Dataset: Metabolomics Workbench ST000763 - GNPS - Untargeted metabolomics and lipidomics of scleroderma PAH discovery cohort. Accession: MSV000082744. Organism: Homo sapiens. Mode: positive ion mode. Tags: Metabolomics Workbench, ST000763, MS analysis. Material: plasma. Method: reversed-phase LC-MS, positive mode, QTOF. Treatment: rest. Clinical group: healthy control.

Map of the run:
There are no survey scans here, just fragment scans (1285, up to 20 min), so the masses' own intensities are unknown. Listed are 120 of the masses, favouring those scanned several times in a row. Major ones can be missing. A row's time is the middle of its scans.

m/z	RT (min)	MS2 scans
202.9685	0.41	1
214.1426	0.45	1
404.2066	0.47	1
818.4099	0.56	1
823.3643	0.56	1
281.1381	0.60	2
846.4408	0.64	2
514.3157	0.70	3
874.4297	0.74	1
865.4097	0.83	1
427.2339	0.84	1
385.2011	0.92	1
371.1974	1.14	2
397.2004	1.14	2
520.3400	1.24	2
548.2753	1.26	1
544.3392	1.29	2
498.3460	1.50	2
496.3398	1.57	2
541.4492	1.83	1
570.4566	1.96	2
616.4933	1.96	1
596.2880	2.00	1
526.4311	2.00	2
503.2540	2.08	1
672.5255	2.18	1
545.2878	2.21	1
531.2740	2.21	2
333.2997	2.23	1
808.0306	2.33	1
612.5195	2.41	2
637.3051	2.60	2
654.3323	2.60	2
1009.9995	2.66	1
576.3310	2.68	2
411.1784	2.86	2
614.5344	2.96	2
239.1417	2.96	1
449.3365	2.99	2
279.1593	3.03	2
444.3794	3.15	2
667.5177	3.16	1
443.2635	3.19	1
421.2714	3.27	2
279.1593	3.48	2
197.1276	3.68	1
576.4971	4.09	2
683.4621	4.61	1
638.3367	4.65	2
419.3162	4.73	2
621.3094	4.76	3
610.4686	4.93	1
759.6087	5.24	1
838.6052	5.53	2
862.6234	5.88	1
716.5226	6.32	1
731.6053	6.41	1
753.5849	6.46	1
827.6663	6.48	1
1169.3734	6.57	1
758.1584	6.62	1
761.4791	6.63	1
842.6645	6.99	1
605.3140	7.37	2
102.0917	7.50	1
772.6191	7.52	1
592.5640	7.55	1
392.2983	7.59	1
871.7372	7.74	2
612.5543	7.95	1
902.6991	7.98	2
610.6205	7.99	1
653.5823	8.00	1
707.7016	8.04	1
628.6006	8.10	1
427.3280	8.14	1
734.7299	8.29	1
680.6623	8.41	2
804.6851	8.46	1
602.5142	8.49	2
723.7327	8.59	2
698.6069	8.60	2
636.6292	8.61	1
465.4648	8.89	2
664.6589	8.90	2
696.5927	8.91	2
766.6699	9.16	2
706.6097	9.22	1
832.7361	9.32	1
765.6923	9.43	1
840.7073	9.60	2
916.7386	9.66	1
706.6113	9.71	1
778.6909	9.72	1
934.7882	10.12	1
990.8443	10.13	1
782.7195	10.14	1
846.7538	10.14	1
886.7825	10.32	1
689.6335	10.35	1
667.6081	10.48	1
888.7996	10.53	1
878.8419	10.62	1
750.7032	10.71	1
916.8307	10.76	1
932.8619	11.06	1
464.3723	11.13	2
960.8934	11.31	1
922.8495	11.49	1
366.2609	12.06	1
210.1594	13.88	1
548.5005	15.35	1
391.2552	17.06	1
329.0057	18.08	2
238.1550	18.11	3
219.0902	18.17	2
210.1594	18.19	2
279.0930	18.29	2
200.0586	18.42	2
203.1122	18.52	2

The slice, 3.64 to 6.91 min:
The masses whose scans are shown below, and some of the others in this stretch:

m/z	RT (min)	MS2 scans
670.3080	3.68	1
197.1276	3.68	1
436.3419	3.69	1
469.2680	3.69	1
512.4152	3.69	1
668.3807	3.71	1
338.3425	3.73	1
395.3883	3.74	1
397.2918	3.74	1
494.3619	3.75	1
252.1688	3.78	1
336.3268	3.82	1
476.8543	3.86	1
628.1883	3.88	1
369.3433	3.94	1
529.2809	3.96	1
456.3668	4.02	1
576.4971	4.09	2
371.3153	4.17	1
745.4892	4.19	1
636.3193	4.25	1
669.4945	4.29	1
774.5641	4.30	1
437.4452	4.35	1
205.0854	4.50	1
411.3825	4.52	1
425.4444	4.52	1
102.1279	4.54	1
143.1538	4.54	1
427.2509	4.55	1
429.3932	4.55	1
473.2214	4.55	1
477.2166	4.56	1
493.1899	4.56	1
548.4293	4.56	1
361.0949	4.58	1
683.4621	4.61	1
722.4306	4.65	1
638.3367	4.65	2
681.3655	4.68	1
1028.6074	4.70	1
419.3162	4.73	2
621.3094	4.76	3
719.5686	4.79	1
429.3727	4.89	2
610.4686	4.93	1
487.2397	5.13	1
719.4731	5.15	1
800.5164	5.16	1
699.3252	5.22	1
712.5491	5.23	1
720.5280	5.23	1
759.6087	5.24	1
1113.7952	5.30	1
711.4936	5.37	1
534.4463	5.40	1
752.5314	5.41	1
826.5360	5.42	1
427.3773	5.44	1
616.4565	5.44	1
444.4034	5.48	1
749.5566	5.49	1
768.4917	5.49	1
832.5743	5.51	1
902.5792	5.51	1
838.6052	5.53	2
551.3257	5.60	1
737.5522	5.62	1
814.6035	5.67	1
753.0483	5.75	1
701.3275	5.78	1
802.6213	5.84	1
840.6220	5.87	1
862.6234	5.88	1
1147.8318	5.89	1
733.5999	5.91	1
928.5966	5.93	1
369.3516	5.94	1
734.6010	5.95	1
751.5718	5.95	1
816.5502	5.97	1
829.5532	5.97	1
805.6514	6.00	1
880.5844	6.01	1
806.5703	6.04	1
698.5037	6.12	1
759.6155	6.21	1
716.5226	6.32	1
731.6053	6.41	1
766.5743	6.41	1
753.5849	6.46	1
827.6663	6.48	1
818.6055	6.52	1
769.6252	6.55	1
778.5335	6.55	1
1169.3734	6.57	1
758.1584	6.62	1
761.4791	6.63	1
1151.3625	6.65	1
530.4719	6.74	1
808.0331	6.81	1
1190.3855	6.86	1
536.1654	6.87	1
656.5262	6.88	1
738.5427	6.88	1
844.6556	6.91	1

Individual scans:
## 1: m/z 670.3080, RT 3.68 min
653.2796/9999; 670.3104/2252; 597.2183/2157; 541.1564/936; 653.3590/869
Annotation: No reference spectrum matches. Candidate ion formulas, none certain: C32H48NO14+, score 0.39.

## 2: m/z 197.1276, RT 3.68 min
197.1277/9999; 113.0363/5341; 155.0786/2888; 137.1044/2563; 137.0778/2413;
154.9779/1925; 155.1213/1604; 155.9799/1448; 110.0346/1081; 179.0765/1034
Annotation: Best ion formula, uncertain: C10H17N2O2+. A better scan would help confirm this.

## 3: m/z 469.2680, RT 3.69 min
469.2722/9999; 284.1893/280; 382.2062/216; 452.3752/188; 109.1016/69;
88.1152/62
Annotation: Best ion formula, uncertain: C27H37N2O5+.
Fragment ions:
469.2722: C27H37N2O5+ precursor
382.2062: C26H26N2O+•
284.1893: C18H24N2O+•
109.1016: C8H13+

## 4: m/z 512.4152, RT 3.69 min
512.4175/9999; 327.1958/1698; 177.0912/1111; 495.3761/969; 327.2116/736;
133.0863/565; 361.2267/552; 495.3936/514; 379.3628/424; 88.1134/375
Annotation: C26H58NO8+; most likely C26H54O8 as [M+NH4]+. No structure assigned.

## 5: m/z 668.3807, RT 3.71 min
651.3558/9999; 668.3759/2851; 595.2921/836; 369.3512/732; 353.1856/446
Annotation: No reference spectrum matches. Candidate ion formulas, none certain: C33H61NNaO7P2+, score 0.14. Losses from the precursor: NH3 to 651.3558.

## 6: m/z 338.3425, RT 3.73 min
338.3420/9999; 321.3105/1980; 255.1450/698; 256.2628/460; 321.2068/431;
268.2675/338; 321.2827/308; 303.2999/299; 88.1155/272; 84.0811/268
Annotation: C22H44NO+; most likely C22H43NO as [M+H]+. No structure assigned.

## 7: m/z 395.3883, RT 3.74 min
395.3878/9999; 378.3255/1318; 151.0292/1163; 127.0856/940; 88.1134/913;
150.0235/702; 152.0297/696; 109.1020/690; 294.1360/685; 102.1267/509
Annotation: The ion is C26H51O2+. A better scan would help confirm this.

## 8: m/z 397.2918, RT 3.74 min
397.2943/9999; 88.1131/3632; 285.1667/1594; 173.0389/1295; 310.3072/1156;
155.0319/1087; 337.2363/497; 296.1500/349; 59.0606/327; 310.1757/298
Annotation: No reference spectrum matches. No confident formula. By mass alone: 88.1131 C5H14N+, 59.0606 C2H7N2+.

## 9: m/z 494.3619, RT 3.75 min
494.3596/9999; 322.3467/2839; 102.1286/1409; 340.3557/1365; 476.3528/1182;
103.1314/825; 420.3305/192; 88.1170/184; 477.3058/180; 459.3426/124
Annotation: Tentatively the lipid LPE O-20:1 (C25H52NO6P, [M+H]+). A better scan would help confirm this.
Fragment ions:
494.3596: C25H53NO6P+ precursor
476.3528: C25H51NO5P+ (loss of H2O)
322.3467: C22H44N+
102.1286: C6H16N+

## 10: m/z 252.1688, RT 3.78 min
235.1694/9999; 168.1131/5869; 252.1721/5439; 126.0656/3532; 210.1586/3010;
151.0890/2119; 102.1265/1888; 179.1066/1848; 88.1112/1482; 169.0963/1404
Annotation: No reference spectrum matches. No confident formula. Losses from the precursor: C2H2O to 210.1586. By mass alone: 168.1131 C8H14N3O+.

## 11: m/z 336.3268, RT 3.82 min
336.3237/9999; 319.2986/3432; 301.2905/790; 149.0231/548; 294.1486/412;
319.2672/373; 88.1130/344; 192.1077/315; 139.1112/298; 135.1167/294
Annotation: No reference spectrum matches. Candidate ion formulas, none certain: C22H42NO+, score 0.86. The first would be C22H41NO as [M+H]+. Under C22H42NO+: assigned ions: 319.2986 C22H39O+, 301.2905 C22H37+, 139.1112 C9H15O+, 135.1167 C10H15+, 88.1130 C5H14N+. Losses from the precursor: H2O + NH3 to 301.2905.

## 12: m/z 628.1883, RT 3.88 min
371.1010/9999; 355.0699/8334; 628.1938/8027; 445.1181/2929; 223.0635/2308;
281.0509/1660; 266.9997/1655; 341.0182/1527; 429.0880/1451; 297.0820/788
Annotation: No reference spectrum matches. No confident formula.

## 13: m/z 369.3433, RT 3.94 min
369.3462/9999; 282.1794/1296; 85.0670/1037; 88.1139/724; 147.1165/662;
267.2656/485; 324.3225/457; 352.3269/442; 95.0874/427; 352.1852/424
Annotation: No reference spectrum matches. No confident formula. Losses from the precursor: CH3NO to 324.3225. By mass alone: 147.1165 C11H15+.

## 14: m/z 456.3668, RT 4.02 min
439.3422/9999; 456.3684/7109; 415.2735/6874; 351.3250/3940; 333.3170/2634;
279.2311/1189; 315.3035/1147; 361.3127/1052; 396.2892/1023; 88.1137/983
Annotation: C26H50NO5+; most likely C26H46O5 as [M+NH4]+. No structure assigned.
Ranked candidates for C26H46O5 [M+NH4]+:
CCCCCCCCCCCCCCCCCC=C1CC(CO)(COC(C)=O)OC1=O: 0.23
not listed: 0.77
Fragment ions:
456.3684: C26H50NO5+ precursor
439.3422: C26H47O5+ (loss of NH3)
396.2892: C23H40O5+•
361.3127: C24H41O2+
351.3250: C23H43O2+
333.3170: C23H41O+
279.2311: C18H31O2+

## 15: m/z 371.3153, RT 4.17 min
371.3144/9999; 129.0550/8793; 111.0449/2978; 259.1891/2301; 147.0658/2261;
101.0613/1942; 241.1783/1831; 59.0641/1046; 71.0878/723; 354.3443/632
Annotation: The ion is C22H43O4+. A better scan would help confirm this.
Fragment ions:
371.3144: C22H43O4+ precursor
147.0658: C6H11O4+
129.0550: C6H9O3+
111.0449: C6H7O2+

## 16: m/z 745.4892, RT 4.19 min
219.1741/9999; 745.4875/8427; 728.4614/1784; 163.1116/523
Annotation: Tentatively CC(C)(C)c1cc(Cn2c(=O)n(Cc3cc(C(C)(C)C)c(O)c(C(C)(C)C)c3)c(=O)n(Cc3cc(C(C)(C)C)c(O)c(C(C)(C)C)c3)c2=O)ccc1O (C44H61N3O6, [M+NH4]+).
Ranked candidates for C44H61N3O6 [M+NH4]+:
CC(C)(C)c1cc(Cn2c(=O)n(Cc3cc(C(C)(C)C)c(O)c(C(C)(C)C)c3)c(=O)n(Cc3cc(C(C)(C)C)c(O)c(C(C)(C)C)c3)c2=O)ccc1O: 0.67
not listed: 0.33
Fragment ions:
745.4875: C44H65N4O6+ precursor
728.4614: C44H62N3O6+ (loss of NH3)
219.1741: C15H23O+
163.1116: C11H15O+

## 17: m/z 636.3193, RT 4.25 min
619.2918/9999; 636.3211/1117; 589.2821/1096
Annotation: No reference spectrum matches. Candidate ion formulas, none certain: C36H46NO9+, score 0.15.

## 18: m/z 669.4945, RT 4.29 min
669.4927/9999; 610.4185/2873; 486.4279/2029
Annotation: Best ion formula, uncertain: C35H71N2NaO6P+.

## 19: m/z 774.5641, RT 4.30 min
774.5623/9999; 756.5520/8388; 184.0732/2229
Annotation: Probably PC 34:2;O, C42H80NO9P, as [M+H]+.
Fragment ions:
774.5623: C42H81NO9P+ precursor
756.5520: C42H79NO8P+ (loss of H2O)
184.0732: C5H15NO4P+

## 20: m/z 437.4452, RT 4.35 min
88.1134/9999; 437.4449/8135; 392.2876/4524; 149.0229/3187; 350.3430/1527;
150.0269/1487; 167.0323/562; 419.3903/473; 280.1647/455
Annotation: Best ion formula, uncertain: C28H57N2O+. A better scan would help confirm this.

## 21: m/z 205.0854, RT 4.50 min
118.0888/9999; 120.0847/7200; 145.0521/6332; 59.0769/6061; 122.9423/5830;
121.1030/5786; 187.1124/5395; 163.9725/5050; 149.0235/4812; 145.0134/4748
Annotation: Best ion formula, uncertain: C12H13O3+. This spectrum alone may not be enough to confirm it.

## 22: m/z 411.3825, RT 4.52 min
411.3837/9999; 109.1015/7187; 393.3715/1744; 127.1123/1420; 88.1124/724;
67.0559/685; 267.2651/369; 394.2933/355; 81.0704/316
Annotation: Best ion formula, uncertain: C26H51O3+. A better scan would help confirm this.
Fragment ions:
411.3837: C26H51O3+ precursor
393.3715: C26H49O2+ (loss of H2O)
127.1123: C8H15O+
109.1015: C8H13+
81.0704: C6H9+

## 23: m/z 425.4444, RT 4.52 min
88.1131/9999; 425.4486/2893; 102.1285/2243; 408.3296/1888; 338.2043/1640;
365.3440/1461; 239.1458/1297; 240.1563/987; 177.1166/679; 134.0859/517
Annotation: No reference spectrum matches. No confident formula. By mass alone: 102.1285 C6H16N+, 88.1131 C5H14N+.

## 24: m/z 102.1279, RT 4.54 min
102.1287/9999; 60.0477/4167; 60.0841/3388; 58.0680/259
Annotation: Best ion formula, uncertain: C6H16N+.

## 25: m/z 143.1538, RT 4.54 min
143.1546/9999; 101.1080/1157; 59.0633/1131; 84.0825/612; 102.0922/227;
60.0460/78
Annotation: C8H19N2+; most likely C8H18N2 as [M+H]+. No structure assigned.

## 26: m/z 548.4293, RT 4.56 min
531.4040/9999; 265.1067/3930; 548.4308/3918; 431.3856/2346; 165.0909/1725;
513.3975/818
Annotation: vitamin e succinate, Cc1c(C)c2c(c(C)c1OC(=O)CCC(=O)O)CCC(C)(CCCC(C)CCCC(C)CCCC(C)C)O2 or a close isomer (C33H54O5, [M+NH4]+).
Fragment ions:
548.4308: C33H58NO5+ precursor
531.4040: C33H55O5+ (loss of NH3)
513.3975: C33H53O4+ (loss of H2O + NH3)
265.1067: C14H17O5+
165.0909: C10H13O2+

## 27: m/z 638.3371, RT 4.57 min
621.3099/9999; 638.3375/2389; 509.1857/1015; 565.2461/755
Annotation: Best ion formula, uncertain: C33H54NO7P2+.
Ranked candidates for C33H50O7P2 [M+NH4]+:
CC(C)(C)c1ccc(OP2OCC3(CO2)COP(=O)(Oc2ccc(C(C)(C)C)cc2C(C)(C)C)OC3)c(C(C)(C)C)c1: 0.39
not listed: 0.61
Fragment ions:
638.3375: C33H54NO7P2+ precursor
621.3099: C33H51O7P2+ (loss of NH3)
565.2461: C29H43O7P2+ (loss of C4H11N)
509.1857: C25H35O7P2+

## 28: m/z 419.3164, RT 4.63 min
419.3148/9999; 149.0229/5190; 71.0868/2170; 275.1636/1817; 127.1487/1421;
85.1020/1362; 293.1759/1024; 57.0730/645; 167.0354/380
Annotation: Likely Diisononyl phthalate, CC(C)CCCCCCOC(=O)c1ccccc1C(=O)OCCCCCCC(C)C or a close isomer (C26H42O4, [M+H]+).
Fragment ions:
419.3148: C26H43O4+ precursor
293.1759: C17H25O4+
275.1636: C17H23O3+
149.0229: C8H5O3+
127.1487: C9H19+
85.1020: C6H13+

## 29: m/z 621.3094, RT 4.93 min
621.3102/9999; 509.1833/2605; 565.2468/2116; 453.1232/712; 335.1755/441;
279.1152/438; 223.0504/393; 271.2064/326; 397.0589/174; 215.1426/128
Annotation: C33H51O7P2+; most likely C33H50O7P2 as [M+H]+. No structure assigned.
Fragment ions:
621.3102: C33H51O7P2+ precursor
565.2468: C29H43O7P2+ (loss of C4H8)
453.1232: C21H27O7P2+
397.0589: C17H19O7P2+
335.1755: C12H33O6P2+
279.1152: C15H20O3P+
271.2064: C19H27O+
223.0504: C4H17O6P2+
215.1426: C15H19O+

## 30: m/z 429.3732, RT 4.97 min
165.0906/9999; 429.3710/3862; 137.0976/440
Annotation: Best ion formula, uncertain: C29H49O2+. A better scan would help confirm this.
Fragment ions:
429.3710: C29H49O2+ precursor
165.0906: C10H13O2+

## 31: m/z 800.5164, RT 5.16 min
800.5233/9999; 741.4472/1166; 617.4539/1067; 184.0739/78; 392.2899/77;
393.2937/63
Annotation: Tentatively the lipid PC 36:6 (C44H76NO8P, [M+Na]+).
Fragment ions:
800.5233: C44H76NNaO8P+ precursor
741.4472: C41H67NaO8P+ (loss of C3H9N)

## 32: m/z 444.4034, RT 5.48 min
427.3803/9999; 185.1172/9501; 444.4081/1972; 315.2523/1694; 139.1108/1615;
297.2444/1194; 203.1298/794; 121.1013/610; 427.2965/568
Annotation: C26H54NO4+; most likely C26H50O4 as [M+NH4]+. No structure assigned. Likely class: Fatty Acyls.
Fragment ions:
444.4081: C26H54NO4+ precursor
427.3803: C26H51O4+ (loss of NH3)
315.2523: C18H35O4+
185.1172: C10H17O3+
121.1013: C9H13+

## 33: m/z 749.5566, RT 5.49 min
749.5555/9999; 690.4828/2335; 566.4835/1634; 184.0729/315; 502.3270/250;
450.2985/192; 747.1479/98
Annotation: C41H79N2NaO6P+; most likely C41H79N2O6P as [M+Na]+. No structure assigned.
Fragment ions:
749.5555: C41H79N2NaO6P+ precursor
690.4828: C38H70NNaO6P+ (loss of C3H9N)
502.3270: C24H50NNaO6P+

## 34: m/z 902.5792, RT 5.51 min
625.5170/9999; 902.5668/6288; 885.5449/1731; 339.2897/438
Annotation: C47H85NO13P+; most likely C47H81O13P as [M+NH4]+. No structure assigned.
Fragment ions:
902.5668: C47H85NO13P+ precursor
339.2897: C21H39O3+

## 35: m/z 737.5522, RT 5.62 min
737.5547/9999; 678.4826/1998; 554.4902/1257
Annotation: C40H79N2NaO6P+; most likely C40H79N2O6P as [M+Na]+. No structure assigned.
Fragment ions:
737.5547: C40H79N2NaO6P+ precursor
678.4826: C37H70NNaO6P+ (loss of C3H9N)
554.4902: C35H65NNaO2+

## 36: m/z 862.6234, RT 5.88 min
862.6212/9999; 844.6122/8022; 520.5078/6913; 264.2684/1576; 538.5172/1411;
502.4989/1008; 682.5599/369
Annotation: Formula C46H87NO13 ([M+H]+), rings plus double bonds: 4. No structure assigned.
Fragment ions:
862.6212: C46H88NO13+ precursor
844.6122: C46H86NO12+ (loss of H2O)
682.5599: C40H76NO7+
520.5078: C34H66NO2+
502.4989: C34H64NO+
264.2684: C18H34N+

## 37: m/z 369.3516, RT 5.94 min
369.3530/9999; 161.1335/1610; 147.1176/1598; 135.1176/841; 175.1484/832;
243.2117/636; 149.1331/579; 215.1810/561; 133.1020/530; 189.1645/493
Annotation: The ion is C27H45+.
Fragment ions:
369.3530: C27H45+ precursor
243.2117: C18H27+
215.1810: C16H23+
189.1645: C14H21+
175.1484: C13H19+
161.1335: C12H17+
149.1331: C11H17+
147.1176: C11H15+
135.1176: C10H15+
133.1020: C10H13+

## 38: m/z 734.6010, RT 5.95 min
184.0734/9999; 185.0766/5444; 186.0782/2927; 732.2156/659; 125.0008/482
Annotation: Level 3: PC O-33:0 | C41H84NO7P | [M+H]+.
Fragment ions:
184.0734: C5H15NO4P+
125.0008: C2H6O4P+

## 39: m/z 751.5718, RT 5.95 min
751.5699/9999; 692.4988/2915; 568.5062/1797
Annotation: [M+Na]+ of SM 36:2;O2, C41H81N2O6P.
Fragment ions:
751.5699: C41H81N2NaO6P+ precursor
692.4988: C38H72NNaO6P+ (loss of C3H9N)
568.5062: C36H67NNaO2+

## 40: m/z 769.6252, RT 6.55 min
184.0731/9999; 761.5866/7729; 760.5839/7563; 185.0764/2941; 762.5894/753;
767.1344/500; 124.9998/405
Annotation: Formula only (level 4): ion C44H86N2O6P+; adduct uncertain.
Fragment ions:
184.0731: C5H15NO4P+
124.9998: C2H6O4P+

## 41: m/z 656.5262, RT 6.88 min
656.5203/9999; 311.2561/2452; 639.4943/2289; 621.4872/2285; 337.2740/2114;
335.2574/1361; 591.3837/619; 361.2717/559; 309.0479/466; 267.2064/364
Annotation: diacylglycerol; DG 38:7; C41H66O5; [M+NH4]+. Sum composition; the individual chains are not resolved.
Fragment ions:
656.5203: C41H70NO5+ precursor
621.4872: C41H65O4+ (loss of H2O + NH3)
337.2740: C21H37O3+
335.2574: C21H35O3+

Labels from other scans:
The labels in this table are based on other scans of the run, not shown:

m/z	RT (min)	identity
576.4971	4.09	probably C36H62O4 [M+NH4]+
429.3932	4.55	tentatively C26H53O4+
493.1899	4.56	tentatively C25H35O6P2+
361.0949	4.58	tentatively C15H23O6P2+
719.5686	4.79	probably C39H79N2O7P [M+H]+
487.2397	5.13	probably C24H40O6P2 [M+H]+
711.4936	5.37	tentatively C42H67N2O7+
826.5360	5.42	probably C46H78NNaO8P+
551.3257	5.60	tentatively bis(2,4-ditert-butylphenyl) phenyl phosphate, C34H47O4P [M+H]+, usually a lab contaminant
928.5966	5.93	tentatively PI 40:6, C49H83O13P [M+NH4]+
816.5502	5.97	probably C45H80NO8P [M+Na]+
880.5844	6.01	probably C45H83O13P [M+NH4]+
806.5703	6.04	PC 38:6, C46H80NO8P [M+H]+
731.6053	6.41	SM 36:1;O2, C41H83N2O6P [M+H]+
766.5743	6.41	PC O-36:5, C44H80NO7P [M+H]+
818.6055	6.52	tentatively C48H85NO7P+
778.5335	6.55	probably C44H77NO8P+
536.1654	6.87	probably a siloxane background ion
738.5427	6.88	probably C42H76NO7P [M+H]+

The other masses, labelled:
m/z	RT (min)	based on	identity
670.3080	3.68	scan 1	unknown
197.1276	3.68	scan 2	tentatively C10H17N2O2+
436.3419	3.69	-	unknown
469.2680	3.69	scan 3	tentatively C27H37N2O5+
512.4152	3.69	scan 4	probably C26H54O8 [M+NH4]+
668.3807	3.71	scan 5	unknown
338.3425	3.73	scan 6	probably C22H43NO [M+H]+
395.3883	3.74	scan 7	probably C26H51O2+
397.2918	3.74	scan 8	unknown
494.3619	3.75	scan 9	tentatively LPE O-20:1, C25H52NO6P [M+H]+
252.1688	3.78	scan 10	unknown
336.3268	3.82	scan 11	unknown
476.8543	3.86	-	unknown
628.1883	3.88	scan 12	unknown
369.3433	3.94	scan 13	unknown
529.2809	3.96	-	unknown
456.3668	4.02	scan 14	probably C26H46O5 [M+NH4]+
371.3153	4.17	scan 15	probably C22H43O4+
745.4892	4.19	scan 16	tentatively CC(C)(C)c1cc(Cn2c(=O)n(Cc3cc(C(C)(C)C)c(O)c(C(C)(C)C)c3)c(=O)n(Cc3cc(C(C)(C)C)c(O)c(C(C)(C)C)c3)c2=O)ccc1O, C44H61N3O6 [M+NH4]+, usually a lab contaminant
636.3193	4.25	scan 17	unknown
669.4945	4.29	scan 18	tentatively C35H71N2NaO6P+
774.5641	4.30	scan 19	likely PC 34:2;O, C42H80NO9P [M+H]+
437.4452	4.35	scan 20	tentatively C28H57N2O+
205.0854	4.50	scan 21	tentatively C12H13O3+
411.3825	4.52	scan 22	tentatively C26H51O3+
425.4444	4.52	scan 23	unknown
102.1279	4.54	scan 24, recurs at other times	tentatively C6H16N+ (perhaps background, or a peak's tail)
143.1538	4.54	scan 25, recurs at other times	probably C8H18N2 [M+H]+ (perhaps background, or a peak's tail)
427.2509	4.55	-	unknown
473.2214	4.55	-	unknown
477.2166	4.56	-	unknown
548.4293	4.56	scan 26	vitamin e succinate or an isomer, C33H54O5 [M+NH4]+
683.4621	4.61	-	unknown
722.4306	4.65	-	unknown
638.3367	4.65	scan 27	tentatively C33H54NO7P2+
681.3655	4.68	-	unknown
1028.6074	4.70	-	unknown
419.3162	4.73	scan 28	likely Diisononyl phthalate or an isomer, C26H42O4 [M+H]+, usually a lab contaminant
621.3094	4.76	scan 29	probably C33H50O7P2 [M+H]+
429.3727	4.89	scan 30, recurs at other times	tentatively C29H49O2+ (perhaps background, or a peak's tail)
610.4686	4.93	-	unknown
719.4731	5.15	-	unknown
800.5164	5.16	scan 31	tentatively PC 36:6, C44H76NO8P [M+Na]+
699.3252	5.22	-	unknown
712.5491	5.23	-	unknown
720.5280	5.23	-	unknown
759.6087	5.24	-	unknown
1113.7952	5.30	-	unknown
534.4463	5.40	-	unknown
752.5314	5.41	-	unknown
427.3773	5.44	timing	probably [M+H]+ of the molecule that gives 444.4034 (C26H50O4)
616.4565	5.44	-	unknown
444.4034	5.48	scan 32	probably C26H50O4 [M+NH4]+
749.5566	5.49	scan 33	probably C41H79N2O6P [M+Na]+
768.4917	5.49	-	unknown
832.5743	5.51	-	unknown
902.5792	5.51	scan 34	probably C47H81O13P [M+NH4]+
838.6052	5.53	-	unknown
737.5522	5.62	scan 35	probably C40H79N2O6P [M+Na]+
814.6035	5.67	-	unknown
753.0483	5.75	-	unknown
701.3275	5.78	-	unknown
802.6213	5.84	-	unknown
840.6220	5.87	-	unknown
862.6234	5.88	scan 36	probably C46H87NO13 [M+H]+
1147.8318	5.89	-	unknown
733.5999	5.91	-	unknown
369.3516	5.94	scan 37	C27H45+
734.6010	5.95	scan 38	PC O-33:0, C41H84NO7P [M+H]+
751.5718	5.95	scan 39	SM 36:2;O2, C41H81N2O6P [M+Na]+
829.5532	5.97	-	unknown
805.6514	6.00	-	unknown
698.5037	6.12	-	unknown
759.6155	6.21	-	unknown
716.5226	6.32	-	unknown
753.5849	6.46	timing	probably [M+Na]+ of the molecule that gives 731.6053 (SM 36:1;O2)
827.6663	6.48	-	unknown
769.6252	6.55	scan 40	C44H86N2O6P+
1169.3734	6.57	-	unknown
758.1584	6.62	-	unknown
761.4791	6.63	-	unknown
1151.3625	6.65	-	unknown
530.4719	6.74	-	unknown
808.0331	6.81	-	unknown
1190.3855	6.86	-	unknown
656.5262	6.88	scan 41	DG 38:7, C41H66O5 [M+NH4]+
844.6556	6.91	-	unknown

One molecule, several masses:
- At 5.48 min, 2 masses probably come from one molecule, C26H50O4: 444.4034 [M+NH4]+ and 427.3773 [M+H]+.
- At 6.41 min, 2 masses probably come from one molecule, SM 36:1;O2 (C41H83N2O6P): 731.6053 [M+H]+ and 753.5849 [M+Na]+.